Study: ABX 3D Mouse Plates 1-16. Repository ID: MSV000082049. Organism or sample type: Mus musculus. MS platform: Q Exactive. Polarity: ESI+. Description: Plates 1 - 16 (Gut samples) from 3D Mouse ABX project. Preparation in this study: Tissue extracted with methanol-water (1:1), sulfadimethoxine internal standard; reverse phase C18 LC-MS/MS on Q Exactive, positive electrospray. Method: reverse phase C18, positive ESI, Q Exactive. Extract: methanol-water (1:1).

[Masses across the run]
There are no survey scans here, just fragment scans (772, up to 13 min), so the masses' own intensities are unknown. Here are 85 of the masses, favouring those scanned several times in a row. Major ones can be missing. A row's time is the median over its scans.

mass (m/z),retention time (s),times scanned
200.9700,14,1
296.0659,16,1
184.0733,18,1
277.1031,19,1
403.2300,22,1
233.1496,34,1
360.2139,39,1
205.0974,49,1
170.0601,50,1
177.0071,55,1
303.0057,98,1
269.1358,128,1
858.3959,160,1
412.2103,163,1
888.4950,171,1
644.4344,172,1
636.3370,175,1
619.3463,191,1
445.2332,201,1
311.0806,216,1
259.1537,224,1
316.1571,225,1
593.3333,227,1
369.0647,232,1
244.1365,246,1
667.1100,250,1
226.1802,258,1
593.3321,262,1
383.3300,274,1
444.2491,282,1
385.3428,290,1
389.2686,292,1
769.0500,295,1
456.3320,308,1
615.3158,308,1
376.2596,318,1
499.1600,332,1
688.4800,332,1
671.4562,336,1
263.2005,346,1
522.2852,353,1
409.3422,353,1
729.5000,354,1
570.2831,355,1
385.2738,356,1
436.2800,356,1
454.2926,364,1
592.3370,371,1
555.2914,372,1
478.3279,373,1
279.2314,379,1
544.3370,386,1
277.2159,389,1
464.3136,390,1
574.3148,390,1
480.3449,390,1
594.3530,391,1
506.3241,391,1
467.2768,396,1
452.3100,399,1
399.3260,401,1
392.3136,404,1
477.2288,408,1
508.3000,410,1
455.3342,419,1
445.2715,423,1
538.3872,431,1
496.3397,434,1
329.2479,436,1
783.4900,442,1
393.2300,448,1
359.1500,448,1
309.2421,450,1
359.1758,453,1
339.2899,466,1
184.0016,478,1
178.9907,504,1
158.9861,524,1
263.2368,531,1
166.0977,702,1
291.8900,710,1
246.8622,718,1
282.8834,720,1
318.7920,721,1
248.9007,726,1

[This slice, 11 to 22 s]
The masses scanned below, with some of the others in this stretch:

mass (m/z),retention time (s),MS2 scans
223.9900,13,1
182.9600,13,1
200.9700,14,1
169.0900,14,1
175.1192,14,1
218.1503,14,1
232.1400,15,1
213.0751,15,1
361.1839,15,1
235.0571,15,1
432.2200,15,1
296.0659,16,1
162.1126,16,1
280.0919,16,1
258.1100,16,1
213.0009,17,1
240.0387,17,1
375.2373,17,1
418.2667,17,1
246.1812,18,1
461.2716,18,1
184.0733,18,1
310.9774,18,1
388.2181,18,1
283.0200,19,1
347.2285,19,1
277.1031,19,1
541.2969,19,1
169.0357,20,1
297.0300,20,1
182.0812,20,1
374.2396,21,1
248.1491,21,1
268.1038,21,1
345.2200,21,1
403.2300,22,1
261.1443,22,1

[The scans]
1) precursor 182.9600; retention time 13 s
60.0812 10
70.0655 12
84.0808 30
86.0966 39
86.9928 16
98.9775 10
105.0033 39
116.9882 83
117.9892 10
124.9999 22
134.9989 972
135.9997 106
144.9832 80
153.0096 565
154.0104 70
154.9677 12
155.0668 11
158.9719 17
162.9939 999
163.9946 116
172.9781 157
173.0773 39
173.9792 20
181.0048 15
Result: Probably not a sample metabolite as such: calcium adduct ion, CaC6H2NO2Na+. Estimated probability 0.59.

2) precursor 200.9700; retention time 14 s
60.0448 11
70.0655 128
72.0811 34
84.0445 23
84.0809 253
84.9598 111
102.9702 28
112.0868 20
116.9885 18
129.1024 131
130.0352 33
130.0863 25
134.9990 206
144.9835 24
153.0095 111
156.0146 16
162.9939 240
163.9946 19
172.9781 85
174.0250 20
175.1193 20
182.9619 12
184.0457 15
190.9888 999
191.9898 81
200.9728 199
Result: No confident formula. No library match.

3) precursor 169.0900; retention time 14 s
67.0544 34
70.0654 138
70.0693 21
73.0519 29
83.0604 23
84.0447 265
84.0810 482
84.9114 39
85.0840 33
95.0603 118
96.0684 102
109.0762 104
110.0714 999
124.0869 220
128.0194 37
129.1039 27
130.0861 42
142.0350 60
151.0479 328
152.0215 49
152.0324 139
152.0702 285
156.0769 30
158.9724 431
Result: No confident formula. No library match.

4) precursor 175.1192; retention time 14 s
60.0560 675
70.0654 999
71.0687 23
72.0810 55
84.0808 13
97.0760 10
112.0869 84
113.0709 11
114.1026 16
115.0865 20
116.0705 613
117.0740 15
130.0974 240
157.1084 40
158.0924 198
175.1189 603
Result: Neutral formula C6H14N4O2 ([M+H]+); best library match Arginine, SMILES N=C(N)NCCCC(N)C(=O)O.
Peaks:
- 175.1189 = precursor
- 158.0924 = C6H12N3O2+ loss of NH3
- 157.1084 = C6H13N4O+ loss of H2O
- 130.0974 = C5H12N3O+ loss of CH3NO
- 116.0705 = C5H10NO2+ from *CCCC(N)C(=O)O
- 115.0865 = C5H11N2O+ loss of CH4N2O
- 114.1026 = C5H12N3+ loss of CH3NO2
- 113.0709 = C5H9N2O+ loss of CH6N2O
- 112.0869 = C5H10N3+ loss of CH5NO2
- 72.0810 = C4H10N+
- 70.0654 = C4H8N+

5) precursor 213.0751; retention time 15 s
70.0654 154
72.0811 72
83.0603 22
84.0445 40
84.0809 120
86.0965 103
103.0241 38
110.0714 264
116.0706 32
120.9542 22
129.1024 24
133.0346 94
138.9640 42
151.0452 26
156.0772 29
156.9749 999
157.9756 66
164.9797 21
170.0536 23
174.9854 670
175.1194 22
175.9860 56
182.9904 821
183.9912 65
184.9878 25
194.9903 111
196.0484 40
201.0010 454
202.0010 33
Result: Comes out with scan 4, and together they fit one molecule, C6H14N4O2, as [M+H]+ there and [M+K]+ here. The ion is then C6H14KN4O2+.

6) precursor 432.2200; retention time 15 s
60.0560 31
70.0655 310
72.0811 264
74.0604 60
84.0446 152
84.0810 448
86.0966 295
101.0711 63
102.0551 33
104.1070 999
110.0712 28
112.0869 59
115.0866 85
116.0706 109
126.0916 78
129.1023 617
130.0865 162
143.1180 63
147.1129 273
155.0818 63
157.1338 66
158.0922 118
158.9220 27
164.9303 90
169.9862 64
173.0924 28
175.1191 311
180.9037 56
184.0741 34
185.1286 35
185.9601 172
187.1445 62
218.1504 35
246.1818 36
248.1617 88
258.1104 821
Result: Fragments with one fitting formula: 158.0922 C6H12N3O2+, 157.1338 C8H17N2O+, 155.0818 C7H11N2O2+, 147.1129 C6H15N2O2+, 143.1180 C7H15N2O+, 130.0865 C6H12NO2+, 129.1023 C6H13N2O+, 126.0916 C7H12NO+, 116.0706 C5H10NO2+, 115.0866 C5H11N2O+, 112.0869 C5H10N3+, 104.1070 C5H14NO+, 101.0711 C4H9N2O+, 86.0966 C5H12N+, 84.0810 C5H10N+, 84.0446 C4H6NO+, 74.0604 C3H8NO+, 72.0811 C4H10N+, 70.0655 C4H8N+. No confident formula. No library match.

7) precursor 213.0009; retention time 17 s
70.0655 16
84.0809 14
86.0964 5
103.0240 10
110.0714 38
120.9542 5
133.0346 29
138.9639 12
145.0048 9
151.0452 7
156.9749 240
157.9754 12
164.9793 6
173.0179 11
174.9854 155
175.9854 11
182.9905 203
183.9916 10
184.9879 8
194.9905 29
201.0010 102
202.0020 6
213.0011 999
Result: Neutral losses: H2O to 194.9905, CH2O to 182.9905, HPO3 to 133.0346. Ranked ion formulas (unconfirmed): C6H6NaO7+ 0.28. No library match.

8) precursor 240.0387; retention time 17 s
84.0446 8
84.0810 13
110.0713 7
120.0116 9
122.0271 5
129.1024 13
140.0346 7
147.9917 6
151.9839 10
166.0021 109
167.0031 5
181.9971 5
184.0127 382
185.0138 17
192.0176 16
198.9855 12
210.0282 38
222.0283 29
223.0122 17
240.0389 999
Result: Ion formula probably C5H16KNO5P+. Another ion of the same compound would help confirm this.

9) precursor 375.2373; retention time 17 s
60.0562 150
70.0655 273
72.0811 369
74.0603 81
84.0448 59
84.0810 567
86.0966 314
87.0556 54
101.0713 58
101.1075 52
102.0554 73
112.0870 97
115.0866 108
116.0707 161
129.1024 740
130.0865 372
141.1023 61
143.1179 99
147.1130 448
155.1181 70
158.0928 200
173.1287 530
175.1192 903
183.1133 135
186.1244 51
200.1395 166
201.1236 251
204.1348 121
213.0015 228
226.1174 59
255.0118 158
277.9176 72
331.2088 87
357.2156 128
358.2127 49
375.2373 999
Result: Fragments with one fitting formula: 173.1287 C8H17N2O2+, 158.0928 C6H12N3O2+, 155.1181 C8H15N2O+, 147.1130 C6H15N2O2+, 143.1179 C7H15N2O+, 141.1023 C7H13N2O+, 130.0865 C6H12NO2+, 129.1024 C6H13N2O+, 116.0707 C5H10NO2+, 115.0866 C5H11N2O+, 112.0870 C5H10N3+, 102.0554 C4H8NO2+, 101.1075 C5H13N2+, 101.0713 C4H9N2O+, 87.0556 C3H7N2O+, 86.0966 C5H12N+, 84.0810 C5H10N+, 84.0448 C4H6NO+, 74.0603 C3H8NO+, 72.0811 C4H10N+, 70.0655 C4H8N+. No confident formula. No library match.

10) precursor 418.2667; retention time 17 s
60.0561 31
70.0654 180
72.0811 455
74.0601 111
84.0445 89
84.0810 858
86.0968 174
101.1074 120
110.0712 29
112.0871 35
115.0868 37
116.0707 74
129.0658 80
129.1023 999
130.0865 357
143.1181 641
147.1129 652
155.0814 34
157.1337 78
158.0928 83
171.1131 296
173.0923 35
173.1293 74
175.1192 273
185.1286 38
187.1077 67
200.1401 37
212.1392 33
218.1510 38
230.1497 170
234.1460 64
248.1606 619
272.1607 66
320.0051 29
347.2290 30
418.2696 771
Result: Fragments with one fitting formula: 173.1293 C8H17N2O2+, 171.1131 C8H15N2O2+, 158.0928 C6H12N3O2+, 157.1337 C8H17N2O+, 147.1129 C6H15N2O2+, 143.1181 C7H15N2O+, 130.0865 C6H12NO2+, 129.1023 C6H13N2O+, 129.0658 C5H9N2O2+, 116.0707 C5H10NO2+, 101.1074 C5H13N2+, 86.0968 C5H12N+, 84.0810 C5H10N+, 84.0445 C4H6NO+, 74.0601 C3H8NO+, 72.0811 C4H10N+, 70.0654 C4H8N+. No confident formula. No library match. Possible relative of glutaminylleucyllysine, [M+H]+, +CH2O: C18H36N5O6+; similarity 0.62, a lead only.

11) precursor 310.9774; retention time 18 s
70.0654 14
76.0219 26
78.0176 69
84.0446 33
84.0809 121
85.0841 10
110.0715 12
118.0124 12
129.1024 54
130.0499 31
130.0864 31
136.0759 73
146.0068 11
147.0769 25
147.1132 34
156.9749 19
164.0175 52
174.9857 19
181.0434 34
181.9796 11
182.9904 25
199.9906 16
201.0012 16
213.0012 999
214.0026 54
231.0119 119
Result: Neutral losses: HPO3 to 231.0119, H3PO4 to 213.0012. Fragments with one fitting formula: 84.0809 C5H10N+. No confident formula. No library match.

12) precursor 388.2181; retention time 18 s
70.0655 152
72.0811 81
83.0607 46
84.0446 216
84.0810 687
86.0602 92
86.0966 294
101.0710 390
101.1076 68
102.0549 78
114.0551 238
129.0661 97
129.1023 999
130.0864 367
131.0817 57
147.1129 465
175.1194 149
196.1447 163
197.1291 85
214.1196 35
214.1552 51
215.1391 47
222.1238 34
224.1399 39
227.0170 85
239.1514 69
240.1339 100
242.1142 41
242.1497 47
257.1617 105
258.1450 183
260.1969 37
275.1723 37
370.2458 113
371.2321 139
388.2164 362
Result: Tentatively Leu-Gln-Gln, CC(C)CC(N)C(=O)NC(CCC(N)=O)C(=O)NC(CCC(N)=O)C(=O)O or a related isomer (C16H29N5O6, [M+H]+). This scan alone may not settle the call. Estimated probability 0.51.
Peaks:
- 388.2164 = precursor
- 258.1450 = C11H20N3O4+
- 257.1617 = C11H21N4O3+
- 242.1497 = C11H20N3O3+
- 242.1142 = C10H16N3O4+
- 240.1339 = C11H18N3O3+
- 239.1514 = C11H19N4O2+
- 215.1391 = C10H19N2O3+
- 214.1552 = C10H20N3O2+
- 197.1291 = C10H17N2O2+
- 196.1447 = C10H18N3O+
- 175.1194 = C6H15N4O2+
- 147.1129 = C6H15N2O2+
- 131.0817 = C5H11N2O2+
- 130.0864 = C6H12NO2+
- 129.1023 = C6H13N2O+
- 129.0661 = C5H9N2O2+
- 114.0551 = C5H8NO2+
- 102.0549 = C4H8NO2+
- 101.1076 = C5H13N2+
- 101.0710 = C4H9N2O+
- 86.0966 = C5H12N+
- 86.0602 = C4H8NO+
- 84.0810 = C5H10N+
- 84.0446 = C4H6NO+
- 83.0607 = C4H7N2+
- 72.0811 = C4H10N+
- 70.0655 = C4H8N+
Possible structures for C16H29N5O6 [M+H]+ (probability):
- Leu-Gln-Gln, CC(C)CC(N)C(=O)NC(CCC(N)=O)C(=O)NC(CCC(N)=O)C(=O)O 0.15
- none of these 0.85

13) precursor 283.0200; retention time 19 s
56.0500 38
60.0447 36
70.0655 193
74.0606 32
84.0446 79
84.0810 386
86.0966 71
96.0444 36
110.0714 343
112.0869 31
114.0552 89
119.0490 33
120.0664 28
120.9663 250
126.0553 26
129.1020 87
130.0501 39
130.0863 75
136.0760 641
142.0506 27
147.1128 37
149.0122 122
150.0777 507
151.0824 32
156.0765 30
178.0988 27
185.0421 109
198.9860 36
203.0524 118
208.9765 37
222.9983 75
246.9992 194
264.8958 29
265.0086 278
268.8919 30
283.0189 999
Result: Neutral losses: 2 H2O to 246.9992, C2H4O2 to 222.9983, C6H10O5 to 120.9663. Fragments with one fitting formula: 74.0606 C3H8NO+, 70.0655 C4H8N+, 60.0447 C2H6NO+, 56.0500 C3H6N+. No confident formula. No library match.

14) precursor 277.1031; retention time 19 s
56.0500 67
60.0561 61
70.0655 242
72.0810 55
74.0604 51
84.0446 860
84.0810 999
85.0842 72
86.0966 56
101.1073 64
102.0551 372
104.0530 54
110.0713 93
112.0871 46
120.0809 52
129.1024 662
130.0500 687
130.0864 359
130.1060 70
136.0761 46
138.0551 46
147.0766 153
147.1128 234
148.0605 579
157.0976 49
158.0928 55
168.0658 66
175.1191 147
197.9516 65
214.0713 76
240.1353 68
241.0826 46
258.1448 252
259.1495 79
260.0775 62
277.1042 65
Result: Tentatively .gamma.-Glutamyl-L-glutamic Acid, NC(CCC(=O)NC(CCC(=O)O)C(=O)O)C(=O)O (C10H16N2O7, [M+H]+). Estimated probability 0.64.
Peaks:
- 277.1042 = precursor
- 260.0775 = C10H14NO7+ loss of NH3
- 241.0826 = C10H13N2O5+ loss of 2 H2O
- 214.0713 = C9H12NO5+ loss of CH5NO2
- 168.0658 = C8H10NO3+
- 157.0976 = C7H13N2O2+
- 148.0605 = C5H10NO4+
- 147.1128 = C6H15N2O2+
- 147.0766 = C5H11N2O3+
- 138.0551 = C7H8NO2+
- 136.0761 = C8H10NO+
- 130.0864 = C6H12NO2+
- 130.0500 = C5H8NO3+
- 129.1024 = C6H13N2O+
- 120.0809 = C8H10N+
- 102.0551 = C4H8NO2+
- 101.1073 = C5H13N2+
- 86.0966 = C5H12N+
- 84.0810 = C5H10N+
- 84.0446 = C4H6NO+
- 74.0604 = C3H8NO+
- 72.0810 = C4H10N+
- 70.0655 = C4H8N+
- 56.0500 = C3H6N+
Possible structures for C10H16N2O7 [M+H]+ (probability):
- .gamma.-Glutamyl-L-glutamic Acid, NC(CCC(=O)NC(CCC(=O)O)C(=O)O)C(=O)O 0.64
- Glu-glu, NC(CCC(=O)O)C(=O)NC(CCC(=O)O)C(=O)O 0.06
- none of these 0.30

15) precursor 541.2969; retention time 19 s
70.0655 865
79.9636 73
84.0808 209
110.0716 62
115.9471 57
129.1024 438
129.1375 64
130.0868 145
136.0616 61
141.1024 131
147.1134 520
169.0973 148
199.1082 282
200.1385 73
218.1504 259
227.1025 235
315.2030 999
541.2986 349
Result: Likely formula C24H40N6O8 ([M+H]+, ion C24H41N6O8+). Estimated probability 0.98.
Peaks:
- 541.2986 = precursor
- 315.2030 = C14H27N4O4+
- 227.1025 = C10H15N2O4+
- 218.1504 = C9H20N3O3+
- 199.1082 = C9H15N2O3+
- 169.0973 = C8H13N2O2+
- 147.1134 = C6H15N2O2+
- 141.1024 = C7H13N2O+
- 136.0616 = C5H6N5+
- 130.0868 = C6H12NO2+
- 129.1024 = C6H13N2O+
- 110.0716 = C5H8N3+
- 84.0808 = C5H10N+
- 70.0655 = C4H8N+
Possible structures for C24H40N6O8 [M+H]+ (probability):
- CC(NC(=O)C1CCCN1C(=O)C(CCC(=O)O)NC(=O)C1CCCN1)C(=O)NC(CCCCN)C(=O)O (in silico) 0.22
- none of these 0.78

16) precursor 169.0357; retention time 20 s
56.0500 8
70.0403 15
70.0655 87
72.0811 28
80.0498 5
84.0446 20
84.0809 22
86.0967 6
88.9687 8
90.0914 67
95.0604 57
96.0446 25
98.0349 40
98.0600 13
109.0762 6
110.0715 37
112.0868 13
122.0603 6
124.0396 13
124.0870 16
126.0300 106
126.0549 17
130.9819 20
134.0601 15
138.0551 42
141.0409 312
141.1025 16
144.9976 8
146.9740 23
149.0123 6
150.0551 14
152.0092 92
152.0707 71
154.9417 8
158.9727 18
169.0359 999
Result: Tentatively Uric acid, O=c1[nH]c(=O)c2[nH]c(O)nc2[nH]1 (C5H4N4O3, [M+H]+). This scan alone may not settle the call. Estimated probability 0.58.
Peaks:
- 169.0359 = precursor
- 141.0409 = C4H5N4O2+ loss of CO
- 126.0300 = C4H4N3O2+ loss of HNCO
- 98.0349 = C3H4N3O+ loss of C2HNO2
Possible structures for C5H4N4O3 [M+H]+ (probability):
- Uric acid, O=c1[nH]c(=O)c2[nH]c(O)nc2[nH]1 0.58
- 2,4-dihydro-1H-pyrazolo[4,3-d]pyrimidine-3,5,7-trione, O=c1[nH]c(=O)c2[nH][nH]c(=O)c2[nH]1 0.11
- none of these 0.31

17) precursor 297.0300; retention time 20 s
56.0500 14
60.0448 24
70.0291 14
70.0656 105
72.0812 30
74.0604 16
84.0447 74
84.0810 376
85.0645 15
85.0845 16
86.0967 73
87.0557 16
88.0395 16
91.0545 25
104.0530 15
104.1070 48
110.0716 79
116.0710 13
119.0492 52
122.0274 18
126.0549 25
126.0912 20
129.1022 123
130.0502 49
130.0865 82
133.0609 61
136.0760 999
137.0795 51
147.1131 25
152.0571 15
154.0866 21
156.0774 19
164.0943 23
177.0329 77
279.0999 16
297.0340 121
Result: Fragments with one fitting formula: 86.0967 C5H12N+, 84.0810 C5H10N+, 84.0447 C4H6NO+, 70.0656 C4H8N+. No confident formula. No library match.

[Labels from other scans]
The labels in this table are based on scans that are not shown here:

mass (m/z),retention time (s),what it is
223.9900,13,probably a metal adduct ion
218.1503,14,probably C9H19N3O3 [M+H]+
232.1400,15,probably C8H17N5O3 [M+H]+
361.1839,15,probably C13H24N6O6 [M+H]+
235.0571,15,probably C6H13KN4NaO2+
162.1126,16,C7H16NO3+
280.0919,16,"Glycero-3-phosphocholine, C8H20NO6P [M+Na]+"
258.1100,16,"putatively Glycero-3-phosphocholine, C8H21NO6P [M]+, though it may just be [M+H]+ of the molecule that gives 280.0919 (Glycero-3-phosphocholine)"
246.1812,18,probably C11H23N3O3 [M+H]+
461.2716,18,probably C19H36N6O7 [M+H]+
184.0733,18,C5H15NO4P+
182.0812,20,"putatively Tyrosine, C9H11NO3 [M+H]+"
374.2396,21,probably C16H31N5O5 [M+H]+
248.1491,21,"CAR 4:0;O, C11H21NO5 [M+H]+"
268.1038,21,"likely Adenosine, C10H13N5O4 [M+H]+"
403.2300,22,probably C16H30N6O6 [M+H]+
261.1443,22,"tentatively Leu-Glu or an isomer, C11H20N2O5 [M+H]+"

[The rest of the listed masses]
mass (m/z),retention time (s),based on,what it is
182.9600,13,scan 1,probably a calcium adduct ion
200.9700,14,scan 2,unknown
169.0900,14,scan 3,unknown
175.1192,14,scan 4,"putatively Arginine, C6H14N4O2 [M+H]+"
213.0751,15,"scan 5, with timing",probably [M+K]+ of the molecule that gives 175.1192 (putatively Arginine)
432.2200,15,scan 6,unknown
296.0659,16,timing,probably [M+K]+ of the molecule that gives 280.0919 (Glycero-3-phosphocholine)
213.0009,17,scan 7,unknown
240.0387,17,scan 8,tentatively C5H16KNO5P+
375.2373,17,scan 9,unknown
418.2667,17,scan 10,unknown
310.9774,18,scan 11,unknown
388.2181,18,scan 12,"tentatively Leu-Gln-Gln or an isomer, C16H29N5O6 [M+H]+"
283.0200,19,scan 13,unknown
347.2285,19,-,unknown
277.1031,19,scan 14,"tentatively .gamma.-Glutamyl-L-glutamic Acid, C10H16N2O7 [M+H]+"
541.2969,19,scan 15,probably C24H40N6O8 [M+H]+
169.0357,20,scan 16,"tentatively Uric acid, C5H4N4O3 [M+H]+"
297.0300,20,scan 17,unknown
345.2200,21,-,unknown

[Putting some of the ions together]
- At 14 s, 2 masses probably come from one molecule, putatively Arginine (C6H14N4O2): 175.1192 [M+H]+ and 213.0751 [M+K]+.
- At 16 s, 2 masses probably come from one molecule, Glycero-3-phosphocholine (C8H20NO6P): 280.0919 [M+Na]+ and 296.0659 [M+K]+.